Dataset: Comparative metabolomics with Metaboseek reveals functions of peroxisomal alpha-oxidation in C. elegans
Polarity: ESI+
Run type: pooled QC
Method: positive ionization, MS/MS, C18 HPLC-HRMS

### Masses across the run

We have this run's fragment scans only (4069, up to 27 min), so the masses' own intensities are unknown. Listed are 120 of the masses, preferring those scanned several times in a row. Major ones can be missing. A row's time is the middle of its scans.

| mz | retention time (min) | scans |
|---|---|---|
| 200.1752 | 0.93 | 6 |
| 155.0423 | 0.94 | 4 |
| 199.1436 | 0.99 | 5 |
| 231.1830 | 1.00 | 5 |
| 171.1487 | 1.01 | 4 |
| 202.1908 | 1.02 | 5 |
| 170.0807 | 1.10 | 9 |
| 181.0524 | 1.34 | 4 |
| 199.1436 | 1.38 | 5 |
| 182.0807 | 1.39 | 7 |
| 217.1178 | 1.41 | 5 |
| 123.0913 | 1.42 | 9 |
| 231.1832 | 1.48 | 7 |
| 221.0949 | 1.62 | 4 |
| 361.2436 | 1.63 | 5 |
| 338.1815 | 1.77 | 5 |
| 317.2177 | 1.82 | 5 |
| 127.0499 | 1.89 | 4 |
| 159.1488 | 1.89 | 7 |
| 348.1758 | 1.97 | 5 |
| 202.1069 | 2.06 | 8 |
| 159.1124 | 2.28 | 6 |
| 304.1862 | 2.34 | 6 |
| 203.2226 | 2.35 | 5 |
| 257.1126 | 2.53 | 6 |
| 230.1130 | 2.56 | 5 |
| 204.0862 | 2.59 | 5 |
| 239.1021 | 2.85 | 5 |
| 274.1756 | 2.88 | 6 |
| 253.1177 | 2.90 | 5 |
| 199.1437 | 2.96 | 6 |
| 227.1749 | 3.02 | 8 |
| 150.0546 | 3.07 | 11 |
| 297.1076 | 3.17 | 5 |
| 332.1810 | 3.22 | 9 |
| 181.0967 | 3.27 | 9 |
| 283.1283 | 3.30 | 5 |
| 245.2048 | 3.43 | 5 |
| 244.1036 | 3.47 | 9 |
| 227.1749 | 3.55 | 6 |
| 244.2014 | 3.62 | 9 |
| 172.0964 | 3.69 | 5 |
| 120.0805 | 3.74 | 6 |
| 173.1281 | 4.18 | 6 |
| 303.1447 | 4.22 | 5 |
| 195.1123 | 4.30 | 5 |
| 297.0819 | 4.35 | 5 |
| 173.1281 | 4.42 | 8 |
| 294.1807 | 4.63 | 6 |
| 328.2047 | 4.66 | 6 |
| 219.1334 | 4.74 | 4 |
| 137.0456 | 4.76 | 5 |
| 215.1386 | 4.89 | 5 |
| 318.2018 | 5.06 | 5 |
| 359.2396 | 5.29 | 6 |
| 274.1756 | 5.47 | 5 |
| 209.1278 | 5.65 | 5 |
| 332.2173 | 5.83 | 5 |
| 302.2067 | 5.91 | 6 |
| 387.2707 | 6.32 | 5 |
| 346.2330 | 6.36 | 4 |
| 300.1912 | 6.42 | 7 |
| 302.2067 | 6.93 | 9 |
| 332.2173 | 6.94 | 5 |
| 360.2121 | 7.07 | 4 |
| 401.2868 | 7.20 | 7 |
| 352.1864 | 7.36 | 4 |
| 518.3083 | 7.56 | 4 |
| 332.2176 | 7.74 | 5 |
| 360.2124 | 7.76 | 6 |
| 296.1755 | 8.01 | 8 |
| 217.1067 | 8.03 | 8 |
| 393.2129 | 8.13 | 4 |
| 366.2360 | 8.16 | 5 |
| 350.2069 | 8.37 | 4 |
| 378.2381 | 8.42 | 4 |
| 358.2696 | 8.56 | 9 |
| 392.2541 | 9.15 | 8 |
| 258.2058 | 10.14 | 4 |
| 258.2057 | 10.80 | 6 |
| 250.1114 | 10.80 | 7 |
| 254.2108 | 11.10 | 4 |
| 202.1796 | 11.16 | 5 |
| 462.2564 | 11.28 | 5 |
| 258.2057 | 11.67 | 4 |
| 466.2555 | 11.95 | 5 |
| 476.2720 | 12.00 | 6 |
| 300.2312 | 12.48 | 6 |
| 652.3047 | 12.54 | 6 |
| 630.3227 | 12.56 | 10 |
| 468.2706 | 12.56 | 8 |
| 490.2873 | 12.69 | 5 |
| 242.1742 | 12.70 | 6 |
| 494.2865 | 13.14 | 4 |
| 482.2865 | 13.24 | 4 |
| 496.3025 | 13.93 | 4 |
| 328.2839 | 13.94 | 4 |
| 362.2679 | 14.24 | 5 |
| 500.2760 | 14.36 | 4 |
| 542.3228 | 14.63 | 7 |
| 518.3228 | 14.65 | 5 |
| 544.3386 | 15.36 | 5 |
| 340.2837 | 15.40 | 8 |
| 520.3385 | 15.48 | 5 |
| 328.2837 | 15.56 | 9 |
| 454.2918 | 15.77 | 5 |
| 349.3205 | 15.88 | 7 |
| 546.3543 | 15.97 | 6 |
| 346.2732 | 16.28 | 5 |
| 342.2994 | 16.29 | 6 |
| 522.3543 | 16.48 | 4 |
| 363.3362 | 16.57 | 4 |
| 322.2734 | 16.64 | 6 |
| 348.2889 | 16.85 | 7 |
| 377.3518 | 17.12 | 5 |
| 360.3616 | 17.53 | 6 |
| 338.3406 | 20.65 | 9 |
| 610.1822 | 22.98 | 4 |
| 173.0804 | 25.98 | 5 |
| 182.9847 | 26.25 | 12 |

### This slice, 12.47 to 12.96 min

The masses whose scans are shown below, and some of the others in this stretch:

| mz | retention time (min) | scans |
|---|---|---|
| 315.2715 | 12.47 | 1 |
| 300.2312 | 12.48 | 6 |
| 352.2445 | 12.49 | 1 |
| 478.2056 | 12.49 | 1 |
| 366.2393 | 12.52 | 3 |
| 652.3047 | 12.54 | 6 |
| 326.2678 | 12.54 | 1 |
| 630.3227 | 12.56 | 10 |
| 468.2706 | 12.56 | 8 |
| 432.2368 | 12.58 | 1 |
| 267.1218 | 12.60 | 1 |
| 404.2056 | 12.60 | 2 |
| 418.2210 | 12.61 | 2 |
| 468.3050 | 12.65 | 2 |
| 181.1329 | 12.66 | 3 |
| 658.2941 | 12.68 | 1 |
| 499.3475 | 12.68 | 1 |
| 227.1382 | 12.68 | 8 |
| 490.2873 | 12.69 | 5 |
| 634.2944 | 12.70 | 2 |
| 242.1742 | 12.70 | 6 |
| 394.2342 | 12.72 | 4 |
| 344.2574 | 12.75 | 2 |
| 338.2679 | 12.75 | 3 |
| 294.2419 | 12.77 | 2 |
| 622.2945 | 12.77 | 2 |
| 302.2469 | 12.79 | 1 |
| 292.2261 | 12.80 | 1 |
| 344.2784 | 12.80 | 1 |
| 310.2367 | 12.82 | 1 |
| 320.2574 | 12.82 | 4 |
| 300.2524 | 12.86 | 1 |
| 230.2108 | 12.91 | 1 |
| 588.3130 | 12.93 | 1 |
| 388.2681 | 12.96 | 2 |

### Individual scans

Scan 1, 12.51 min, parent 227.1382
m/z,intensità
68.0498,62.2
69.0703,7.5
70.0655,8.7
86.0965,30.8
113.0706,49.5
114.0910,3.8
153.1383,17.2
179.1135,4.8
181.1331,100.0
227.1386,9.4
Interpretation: Assigned product ions: 181.1331 C10H17N2O+, 153.1383 C9H17N2+, 113.0706 C5H9N2O+, 86.0965 C5H12N+, 70.0655 C4H8N+, 68.0498 C4H6N+. Ion C11H19N2O3+, likely [M+H]+ of C11H18N2O3; structure open. Confidence 0.97. Class: Carboxylic acids and derivatives.

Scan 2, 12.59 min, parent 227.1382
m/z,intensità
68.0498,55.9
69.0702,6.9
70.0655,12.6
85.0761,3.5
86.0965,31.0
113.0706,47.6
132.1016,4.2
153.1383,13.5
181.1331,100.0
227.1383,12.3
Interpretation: Ion C11H19N2O3+, likely [M+H]+ of C11H18N2O3; structure open. Confidence 0.97. Class: Carboxylic acids and derivatives.

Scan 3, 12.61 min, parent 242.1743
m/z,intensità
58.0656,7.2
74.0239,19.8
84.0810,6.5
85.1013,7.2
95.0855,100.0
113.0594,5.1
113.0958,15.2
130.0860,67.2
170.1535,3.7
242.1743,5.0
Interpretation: Ion C13H24NO3+, likely [M+H]+ of C13H23NO3; structure open. Confidence 0.86.

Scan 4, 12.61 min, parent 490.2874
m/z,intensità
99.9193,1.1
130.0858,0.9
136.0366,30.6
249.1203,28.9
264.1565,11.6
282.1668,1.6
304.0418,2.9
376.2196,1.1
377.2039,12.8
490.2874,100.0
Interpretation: Tentative formulas, best first: C24H41N3NaO6+ 0.17.

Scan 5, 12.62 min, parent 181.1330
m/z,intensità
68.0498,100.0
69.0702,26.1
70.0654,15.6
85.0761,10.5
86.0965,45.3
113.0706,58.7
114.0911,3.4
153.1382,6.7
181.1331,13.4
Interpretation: Composition C10H17N2O+; not identified further. Confidence 0.97.

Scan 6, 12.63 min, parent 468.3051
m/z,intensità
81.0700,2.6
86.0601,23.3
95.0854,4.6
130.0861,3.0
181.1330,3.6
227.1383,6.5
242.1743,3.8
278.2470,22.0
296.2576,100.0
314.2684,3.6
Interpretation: Tentative formulas, best first: C24H42N3O6+ 0.51. Top candidate: [M+H]+ of C24H41N3O6. Assuming C24H42N3O6+: assigned product ions: 296.2576 C18H34NO2+, 86.0601 C4H8NO+.

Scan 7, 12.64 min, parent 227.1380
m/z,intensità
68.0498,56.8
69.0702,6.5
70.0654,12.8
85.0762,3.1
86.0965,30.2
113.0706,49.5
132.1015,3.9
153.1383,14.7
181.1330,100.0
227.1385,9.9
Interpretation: Peaks explained: 181.1330 C10H17N2O+, 113.0706 C5H9N2O+, 86.0965 C5H12N+, 68.0498 C4H6N+. Ion C11H19N2O3+, likely [M+H]+ of C11H18N2O3; structure open. Confidence 0.97. Class: Carboxylic acids and derivatives.

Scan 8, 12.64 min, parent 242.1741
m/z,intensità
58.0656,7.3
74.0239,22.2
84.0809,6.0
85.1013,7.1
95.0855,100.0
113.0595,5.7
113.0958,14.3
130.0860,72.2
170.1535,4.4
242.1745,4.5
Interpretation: Fragments: 130.0860 C6H12NO2+, 95.0855 C7H11+, 74.0239 C2H4NO2+. Composition C13H24NO3+; not identified further. Confidence 1.00. Class: Carboxylic acids and derivatives.

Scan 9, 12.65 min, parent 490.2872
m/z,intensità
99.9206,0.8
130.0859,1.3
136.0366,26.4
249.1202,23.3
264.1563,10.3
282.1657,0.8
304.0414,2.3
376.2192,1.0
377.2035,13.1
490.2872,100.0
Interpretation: Tentative formulas, best first: C24H41N3NaO6+ 0.15.

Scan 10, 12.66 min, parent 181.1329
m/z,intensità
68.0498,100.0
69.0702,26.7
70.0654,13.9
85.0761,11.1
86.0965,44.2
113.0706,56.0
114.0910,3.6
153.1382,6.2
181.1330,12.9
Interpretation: Assigned ions: 113.0706 C5H9N2O+, 86.0965 C5H12N+, 85.0761 C4H9N2+, 70.0654 C4H8N+, 69.0702 C5H9+, 68.0498 C4H6N+. Composition C10H17N2O+; not identified further. Confidence 0.97.

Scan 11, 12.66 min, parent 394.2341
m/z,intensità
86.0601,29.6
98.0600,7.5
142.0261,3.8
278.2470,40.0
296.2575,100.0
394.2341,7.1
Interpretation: Assigned product ions: 296.2575 C18H34NO2+, 98.0600 C5H8NO+, 86.0601 C4H8NO+. Tentative composition C18H37NO6P+. Confidence 0.69.

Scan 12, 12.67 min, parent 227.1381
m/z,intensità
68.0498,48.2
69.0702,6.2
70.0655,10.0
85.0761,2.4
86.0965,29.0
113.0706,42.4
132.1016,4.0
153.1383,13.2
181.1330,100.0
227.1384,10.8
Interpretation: Composition C11H19N2O3+; not identified further. Confidence 1.00. Class: Carboxylic acids and derivatives.

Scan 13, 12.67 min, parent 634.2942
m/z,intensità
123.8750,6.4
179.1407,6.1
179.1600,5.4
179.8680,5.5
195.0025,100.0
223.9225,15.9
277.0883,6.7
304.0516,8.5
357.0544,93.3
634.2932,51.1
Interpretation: No annotation.

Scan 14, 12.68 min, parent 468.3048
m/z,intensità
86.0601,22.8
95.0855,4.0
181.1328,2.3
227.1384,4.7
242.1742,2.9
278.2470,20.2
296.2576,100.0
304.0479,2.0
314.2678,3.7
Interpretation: Tentative formulas, best first: C24H42N3O6+ 0.10. Fragments with one fitting formula: 86.0601 C4H8NO+.

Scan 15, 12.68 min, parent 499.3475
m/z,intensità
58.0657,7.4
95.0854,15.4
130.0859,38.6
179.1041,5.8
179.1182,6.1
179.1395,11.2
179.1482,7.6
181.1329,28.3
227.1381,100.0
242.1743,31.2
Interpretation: Fragments with one fitting formula: 130.0859 C6H12NO2+, 95.0854 C7H11+.

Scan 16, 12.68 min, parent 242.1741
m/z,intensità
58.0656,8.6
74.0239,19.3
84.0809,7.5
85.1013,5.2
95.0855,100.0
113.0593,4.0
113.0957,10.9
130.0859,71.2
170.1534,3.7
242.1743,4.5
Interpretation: Assigned product ions: 130.0859 C6H12NO2+, 113.0957 C7H13O+, 95.0855 C7H11+, 74.0239 C2H4NO2+. Composition C13H24NO3+; not identified further. Confidence 1.00. Class: Carboxylic acids and derivatives.

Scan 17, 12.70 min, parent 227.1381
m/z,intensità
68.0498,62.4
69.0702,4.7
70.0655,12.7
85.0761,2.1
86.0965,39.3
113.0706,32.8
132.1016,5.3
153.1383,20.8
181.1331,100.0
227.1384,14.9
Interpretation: Assigned ions: 181.1331 C10H17N2O+, 153.1383 C9H17N2+, 113.0706 C5H9N2O+, 86.0965 C5H12N+, 70.0655 C4H8N+, 68.0498 C4H6N+. Ion C11H19N2O3+, likely [M+H]+ of C11H18N2O3; structure open. Confidence 0.97. Class: Carboxylic acids and derivatives.

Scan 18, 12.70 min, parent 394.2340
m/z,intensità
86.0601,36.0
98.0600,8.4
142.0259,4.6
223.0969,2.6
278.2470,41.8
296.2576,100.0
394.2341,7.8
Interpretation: Fragment formulas: 296.2576 C18H34NO2+, 142.0259 C2H9NO4P+, 98.0600 C5H8NO+, 86.0601 C4H8NO+. Tentative composition C18H37NO6P+. Confidence 0.69.

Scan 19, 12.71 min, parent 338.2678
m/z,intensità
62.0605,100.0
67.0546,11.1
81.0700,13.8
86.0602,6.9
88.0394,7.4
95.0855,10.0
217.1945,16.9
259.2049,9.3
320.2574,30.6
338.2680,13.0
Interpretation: Fragments: 320.2574 C20H34NO2+, 62.0605 C2H8NO+. Tentatively the lipid NAE 18:3;O (C20H35NO3, [M+H]+). Confidence 0.82.

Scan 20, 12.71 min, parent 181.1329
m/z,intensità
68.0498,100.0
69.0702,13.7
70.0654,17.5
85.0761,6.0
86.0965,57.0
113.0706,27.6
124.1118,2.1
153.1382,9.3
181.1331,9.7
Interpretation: Assigned product ions: 86.0965 C5H12N+, 68.0498 C4H6N+. Composition C10H17N2O+; not identified further. Confidence 0.97.

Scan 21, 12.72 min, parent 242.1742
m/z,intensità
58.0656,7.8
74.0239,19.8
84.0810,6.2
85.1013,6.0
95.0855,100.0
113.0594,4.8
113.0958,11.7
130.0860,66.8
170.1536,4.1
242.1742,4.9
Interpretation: Assigned product ions: 130.0860 C6H12NO2+, 113.0958 C7H13O+, 95.0855 C7H11+, 84.0810 C5H10N+, 74.0239 C2H4NO2+, 58.0656 C3H8N+. Composition C13H24NO3+; not identified further. Confidence 1.00. Class: Carboxylic acids and derivatives.

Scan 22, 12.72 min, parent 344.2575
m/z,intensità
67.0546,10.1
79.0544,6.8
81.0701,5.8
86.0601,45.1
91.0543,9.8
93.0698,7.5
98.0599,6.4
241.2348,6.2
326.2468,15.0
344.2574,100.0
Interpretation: Peaks explained: 326.2468 C22H32NO+, 91.0543 C7H7+, 86.0601 C4H8NO+, 67.0546 C5H7+. Composition C22H34NO2+; not identified further. Confidence 1.00.

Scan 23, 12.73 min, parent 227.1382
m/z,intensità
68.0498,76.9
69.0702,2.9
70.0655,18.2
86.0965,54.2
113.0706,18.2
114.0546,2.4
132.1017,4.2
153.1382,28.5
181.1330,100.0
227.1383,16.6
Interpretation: Fragment formulas: 181.1330 C10H17N2O+, 86.0965 C5H12N+, 68.0498 C4H6N+. Composition C11H19N2O3+; not identified further. Confidence 1.00. Class: Carboxylic acids and derivatives.

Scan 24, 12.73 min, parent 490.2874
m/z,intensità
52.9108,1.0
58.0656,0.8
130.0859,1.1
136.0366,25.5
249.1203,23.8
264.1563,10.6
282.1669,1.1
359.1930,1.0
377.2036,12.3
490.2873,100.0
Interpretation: Tentative formulas, best first: C24H41N3NaO6+ 0.27.

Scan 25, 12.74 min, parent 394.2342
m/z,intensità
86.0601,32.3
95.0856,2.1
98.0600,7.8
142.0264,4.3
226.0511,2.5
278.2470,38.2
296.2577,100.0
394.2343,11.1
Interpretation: Fragments: 296.2577 C18H34NO2+, 142.0264 C2H9NO4P+, 98.0600 C5H8NO+, 86.0601 C4H8NO+. Tentative composition C18H37NO6P+. Confidence 0.69.

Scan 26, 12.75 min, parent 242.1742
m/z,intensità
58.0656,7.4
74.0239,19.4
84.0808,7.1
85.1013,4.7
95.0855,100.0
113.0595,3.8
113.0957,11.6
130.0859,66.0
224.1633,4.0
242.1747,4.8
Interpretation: Fragment formulas: 130.0859 C6H12NO2+, 113.0957 C7H13O+, 95.0855 C7H11+, 84.0808 C5H10N+, 74.0239 C2H4NO2+, 58.0656 C3H8N+. Ion C13H24NO3+, likely [M+H]+ of C13H23NO3; structure open. Confidence 0.86.

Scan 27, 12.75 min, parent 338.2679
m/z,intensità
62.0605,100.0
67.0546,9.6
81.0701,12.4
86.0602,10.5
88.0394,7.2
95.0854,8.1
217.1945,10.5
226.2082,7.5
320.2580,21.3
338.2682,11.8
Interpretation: Fragments: 320.2580 C20H34NO2+, 217.1945 C16H25+, 81.0701 C6H9+, 62.0605 C2H8NO+. Tentatively the lipid NAE 18:3;O (C20H35NO3, [M+H]+). Confidence 0.80.

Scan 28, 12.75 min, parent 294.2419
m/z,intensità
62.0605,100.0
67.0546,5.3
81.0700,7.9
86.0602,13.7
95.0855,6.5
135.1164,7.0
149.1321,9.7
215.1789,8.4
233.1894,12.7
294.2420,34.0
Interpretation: Assigned product ions: 233.1894 C16H25O+, 215.1789 C16H23+, 149.1321 C11H17+, 86.0602 C4H8NO+, 81.0700 C6H9+, 62.0605 C2H8NO+. N-acylethanolamine; NAE 16:3; C18H31NO2; [M+H]+.

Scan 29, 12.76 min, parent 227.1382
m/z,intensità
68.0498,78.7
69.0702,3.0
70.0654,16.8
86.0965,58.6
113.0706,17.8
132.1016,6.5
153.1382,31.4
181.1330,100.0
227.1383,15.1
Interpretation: Peaks explained: 181.1330 C10H17N2O+, 153.1382 C9H17N2+, 86.0965 C5H12N+, 68.0498 C4H6N+. Ion C11H19N2O3+, likely [M+H]+ of C11H18N2O3; structure open. Confidence 0.89. Class: Carboxylic acids and derivatives.
Structure candidates for C11H18N2O3 [M+H]+, most likely first: cyclo(L-Leu-L-4-Hyp), CC(C)CC1NC(=O)C2CC(O)CN2C1=O 12%; CC(C)CC1NC(=O)C2C(O)CCN2C1=O 10%; CCC(C)C1NC(=O)C2C(O)CCN2C1=O 7%; CCC(C)C1NC(=O)C2CCC(O)N2C1=O 4%; Staphyloamide A, CCC(C)C1NC(=O)C2(O)CCCN2C1=O 4%; something else 63%

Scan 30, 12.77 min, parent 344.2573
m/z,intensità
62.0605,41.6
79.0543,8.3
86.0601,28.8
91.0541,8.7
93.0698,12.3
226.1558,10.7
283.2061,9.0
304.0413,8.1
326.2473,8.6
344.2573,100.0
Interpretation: Assigned product ions: 326.2473 C22H32NO+, 283.2061 C20H27O+, 93.0698 C7H9+, 91.0541 C7H7+, 86.0601 C4H8NO+, 62.0605 C2H8NO+. N-acylethanolamine; NAE 20:6; C22H33NO2; [M+H]+. The chain is known only by its carbons and double bonds.

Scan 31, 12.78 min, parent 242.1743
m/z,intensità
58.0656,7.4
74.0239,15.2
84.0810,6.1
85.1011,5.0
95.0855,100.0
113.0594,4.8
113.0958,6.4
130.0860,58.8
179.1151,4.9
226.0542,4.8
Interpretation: Peaks explained: 130.0860 C6H12NO2+, 95.0855 C7H11+, 74.0239 C2H4NO2+, 58.0656 C3H8N+. Ion C13H24NO3+, likely [M+H]+ of C13H23NO3; structure open. Confidence 0.86. Class: Carboxylic acids and derivatives.

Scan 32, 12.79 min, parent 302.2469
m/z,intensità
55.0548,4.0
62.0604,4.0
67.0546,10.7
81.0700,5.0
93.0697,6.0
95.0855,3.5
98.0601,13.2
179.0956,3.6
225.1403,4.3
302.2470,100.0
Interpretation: Assigned product ions: 98.0601 C5H8NO+, 93.0697 C7H9+, 67.0546 C5H7+. Composition C20H32NO+; not identified further. Confidence 0.96.

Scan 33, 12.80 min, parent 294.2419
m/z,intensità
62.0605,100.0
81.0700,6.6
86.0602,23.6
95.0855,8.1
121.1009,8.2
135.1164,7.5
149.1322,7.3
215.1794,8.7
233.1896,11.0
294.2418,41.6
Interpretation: Fragment formulas: 86.0602 C4H8NO+, 62.0605 C2H8NO+. Level 3: NAE 16:3 | C18H31NO2 | [M+H]+.

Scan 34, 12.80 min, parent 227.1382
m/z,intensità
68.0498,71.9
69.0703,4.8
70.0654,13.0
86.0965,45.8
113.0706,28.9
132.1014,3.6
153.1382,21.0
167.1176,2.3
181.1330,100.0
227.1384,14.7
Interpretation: Peaks explained: 181.1330 C10H17N2O+, 68.0498 C4H6N+. Ion C11H19N2O3+, likely [M+H]+ of C11H18N2O3; structure open. Confidence 0.97. Class: Carboxylic acids and derivatives.

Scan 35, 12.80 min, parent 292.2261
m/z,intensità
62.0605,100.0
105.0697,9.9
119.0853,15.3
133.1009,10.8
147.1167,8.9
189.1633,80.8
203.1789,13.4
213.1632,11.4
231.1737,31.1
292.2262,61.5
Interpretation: Fragments: 189.1633 C14H21+, 62.0605 C2H8NO+. N-acylethanolamine; NAE 16:4; C18H29NO2; [M+H]+. The chain is known only by its carbons and double bonds.

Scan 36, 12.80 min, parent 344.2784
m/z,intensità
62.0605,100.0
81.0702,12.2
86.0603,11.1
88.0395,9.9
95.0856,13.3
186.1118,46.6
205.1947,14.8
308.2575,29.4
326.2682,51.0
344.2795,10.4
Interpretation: Fragments: 326.2682 C19H36NO3+, 186.1118 C9H16NO3+, 62.0605 C2H8NO+. Composition C19H38NO4+; not identified further. Confidence 1.00.

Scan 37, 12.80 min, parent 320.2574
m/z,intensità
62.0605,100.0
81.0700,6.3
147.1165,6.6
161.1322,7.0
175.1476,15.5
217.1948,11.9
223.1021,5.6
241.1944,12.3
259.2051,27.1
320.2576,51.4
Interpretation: Fragment formulas: 259.2051 C18H27O+, 62.0605 C2H8NO+. NAE 18:4, C20H33NO2, [M+H]+; N-acylethanolamine by its class-specific fragments.

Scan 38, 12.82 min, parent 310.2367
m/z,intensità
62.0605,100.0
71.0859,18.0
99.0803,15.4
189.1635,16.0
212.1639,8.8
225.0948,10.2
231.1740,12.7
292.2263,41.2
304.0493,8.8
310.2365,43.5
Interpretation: Ion C18H32NO3+, likely [M+H]+ of C18H31NO3; structure open. Confidence 0.86.

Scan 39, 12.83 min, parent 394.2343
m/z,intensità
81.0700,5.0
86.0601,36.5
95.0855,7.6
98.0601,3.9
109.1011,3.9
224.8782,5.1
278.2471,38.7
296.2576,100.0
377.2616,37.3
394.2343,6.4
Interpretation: Losses from the precursor: H3PO4 to 296.2576. Fragments with one fitting formula: 95.0855 C7H11+, 86.0601 C4H8NO+.

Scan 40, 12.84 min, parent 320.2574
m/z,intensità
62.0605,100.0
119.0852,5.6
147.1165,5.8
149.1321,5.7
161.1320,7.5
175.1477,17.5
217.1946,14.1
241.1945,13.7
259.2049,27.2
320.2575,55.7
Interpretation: Peaks explained: 259.2049 C18H27O+, 241.1945 C18H25+, 217.1946 C16H25+, 175.1477 C13H19+, 161.1320 C12H17+, 62.0605 C2H8NO+. [M+H]+ of NAE 18:4, C20H33NO2 (rule-based lipid annotation).

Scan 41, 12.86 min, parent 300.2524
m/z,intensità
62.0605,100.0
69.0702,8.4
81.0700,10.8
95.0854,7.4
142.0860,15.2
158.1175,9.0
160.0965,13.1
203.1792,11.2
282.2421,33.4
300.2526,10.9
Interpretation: Tentatively the lipid NAE 15:1;O (C17H33NO3, [M+H]+). Confidence 0.70.

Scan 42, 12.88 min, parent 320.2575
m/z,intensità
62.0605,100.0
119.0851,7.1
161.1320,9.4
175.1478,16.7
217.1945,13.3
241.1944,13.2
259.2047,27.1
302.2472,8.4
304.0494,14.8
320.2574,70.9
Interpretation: N-acylethanolamine; NAE 18:4; C20H33NO2; [M+H]+. The chain is known only by its carbons and double bonds.

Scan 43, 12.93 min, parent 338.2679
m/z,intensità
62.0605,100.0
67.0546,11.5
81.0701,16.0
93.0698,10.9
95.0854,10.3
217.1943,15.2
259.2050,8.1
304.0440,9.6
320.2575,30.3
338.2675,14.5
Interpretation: Fragment formulas: 320.2575 C20H34NO2+, 81.0701 C6H9+, 62.0605 C2H8NO+. Tentatively the lipid NAE 18:3;O (C20H35NO3, [M+H]+). Confidence 0.81.

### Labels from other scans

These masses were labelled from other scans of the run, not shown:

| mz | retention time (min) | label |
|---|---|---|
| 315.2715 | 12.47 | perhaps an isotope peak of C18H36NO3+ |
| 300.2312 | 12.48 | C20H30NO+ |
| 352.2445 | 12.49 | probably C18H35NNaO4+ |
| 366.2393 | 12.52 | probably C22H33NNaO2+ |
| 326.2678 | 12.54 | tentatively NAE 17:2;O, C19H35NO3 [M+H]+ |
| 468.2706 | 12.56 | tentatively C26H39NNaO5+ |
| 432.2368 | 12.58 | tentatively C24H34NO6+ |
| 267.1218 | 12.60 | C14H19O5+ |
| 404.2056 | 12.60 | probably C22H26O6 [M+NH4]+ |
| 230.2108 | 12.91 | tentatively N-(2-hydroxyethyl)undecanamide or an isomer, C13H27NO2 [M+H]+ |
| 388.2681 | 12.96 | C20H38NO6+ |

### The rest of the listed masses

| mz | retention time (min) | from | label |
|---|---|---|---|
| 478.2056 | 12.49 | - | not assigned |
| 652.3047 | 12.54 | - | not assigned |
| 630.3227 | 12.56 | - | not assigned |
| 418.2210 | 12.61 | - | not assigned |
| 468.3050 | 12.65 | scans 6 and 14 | not assigned |
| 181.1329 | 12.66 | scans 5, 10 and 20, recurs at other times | C10H17N2O+ (perhaps background, or a peak's tail) |
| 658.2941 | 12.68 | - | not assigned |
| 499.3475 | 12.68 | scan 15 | not assigned |
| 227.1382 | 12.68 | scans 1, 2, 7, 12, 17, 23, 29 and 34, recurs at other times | probably C11H18N2O3 [M+H]+ (perhaps background, or a peak's tail) |
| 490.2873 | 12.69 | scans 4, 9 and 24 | not assigned |
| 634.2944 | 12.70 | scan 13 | not assigned |
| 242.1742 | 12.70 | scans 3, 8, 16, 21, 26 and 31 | probably C13H23NO3 [M+H]+ |
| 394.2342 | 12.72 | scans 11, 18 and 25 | tentatively C18H37NO6P+ |
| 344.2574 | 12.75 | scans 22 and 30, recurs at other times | NAE 20:6, C22H33NO2 [M+H]+ (perhaps background, or a peak's tail) |
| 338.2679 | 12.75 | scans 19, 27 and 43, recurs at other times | tentatively NAE 18:3;O, C20H35NO3 [M+H]+ (perhaps background, or a peak's tail) |
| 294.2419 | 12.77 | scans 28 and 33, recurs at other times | NAE 16:3, C18H31NO2 [M+H]+ (perhaps background, or a peak's tail) |
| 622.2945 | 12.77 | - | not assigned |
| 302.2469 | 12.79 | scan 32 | C20H32NO+ |
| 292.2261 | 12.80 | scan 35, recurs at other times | NAE 16:4, C18H29NO2 [M+H]+ (perhaps background, or a peak's tail) |
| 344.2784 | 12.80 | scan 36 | C19H38NO4+ |
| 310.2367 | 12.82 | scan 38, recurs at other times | probably C18H31NO3 [M+H]+ (perhaps background, or a peak's tail) |
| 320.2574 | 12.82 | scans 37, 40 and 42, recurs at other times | NAE 18:4, C20H33NO2 [M+H]+ (perhaps background, or a peak's tail) |
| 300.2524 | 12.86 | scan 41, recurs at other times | tentatively NAE 15:1;O, C17H33NO3 [M+H]+ (perhaps background, or a peak's tail) |
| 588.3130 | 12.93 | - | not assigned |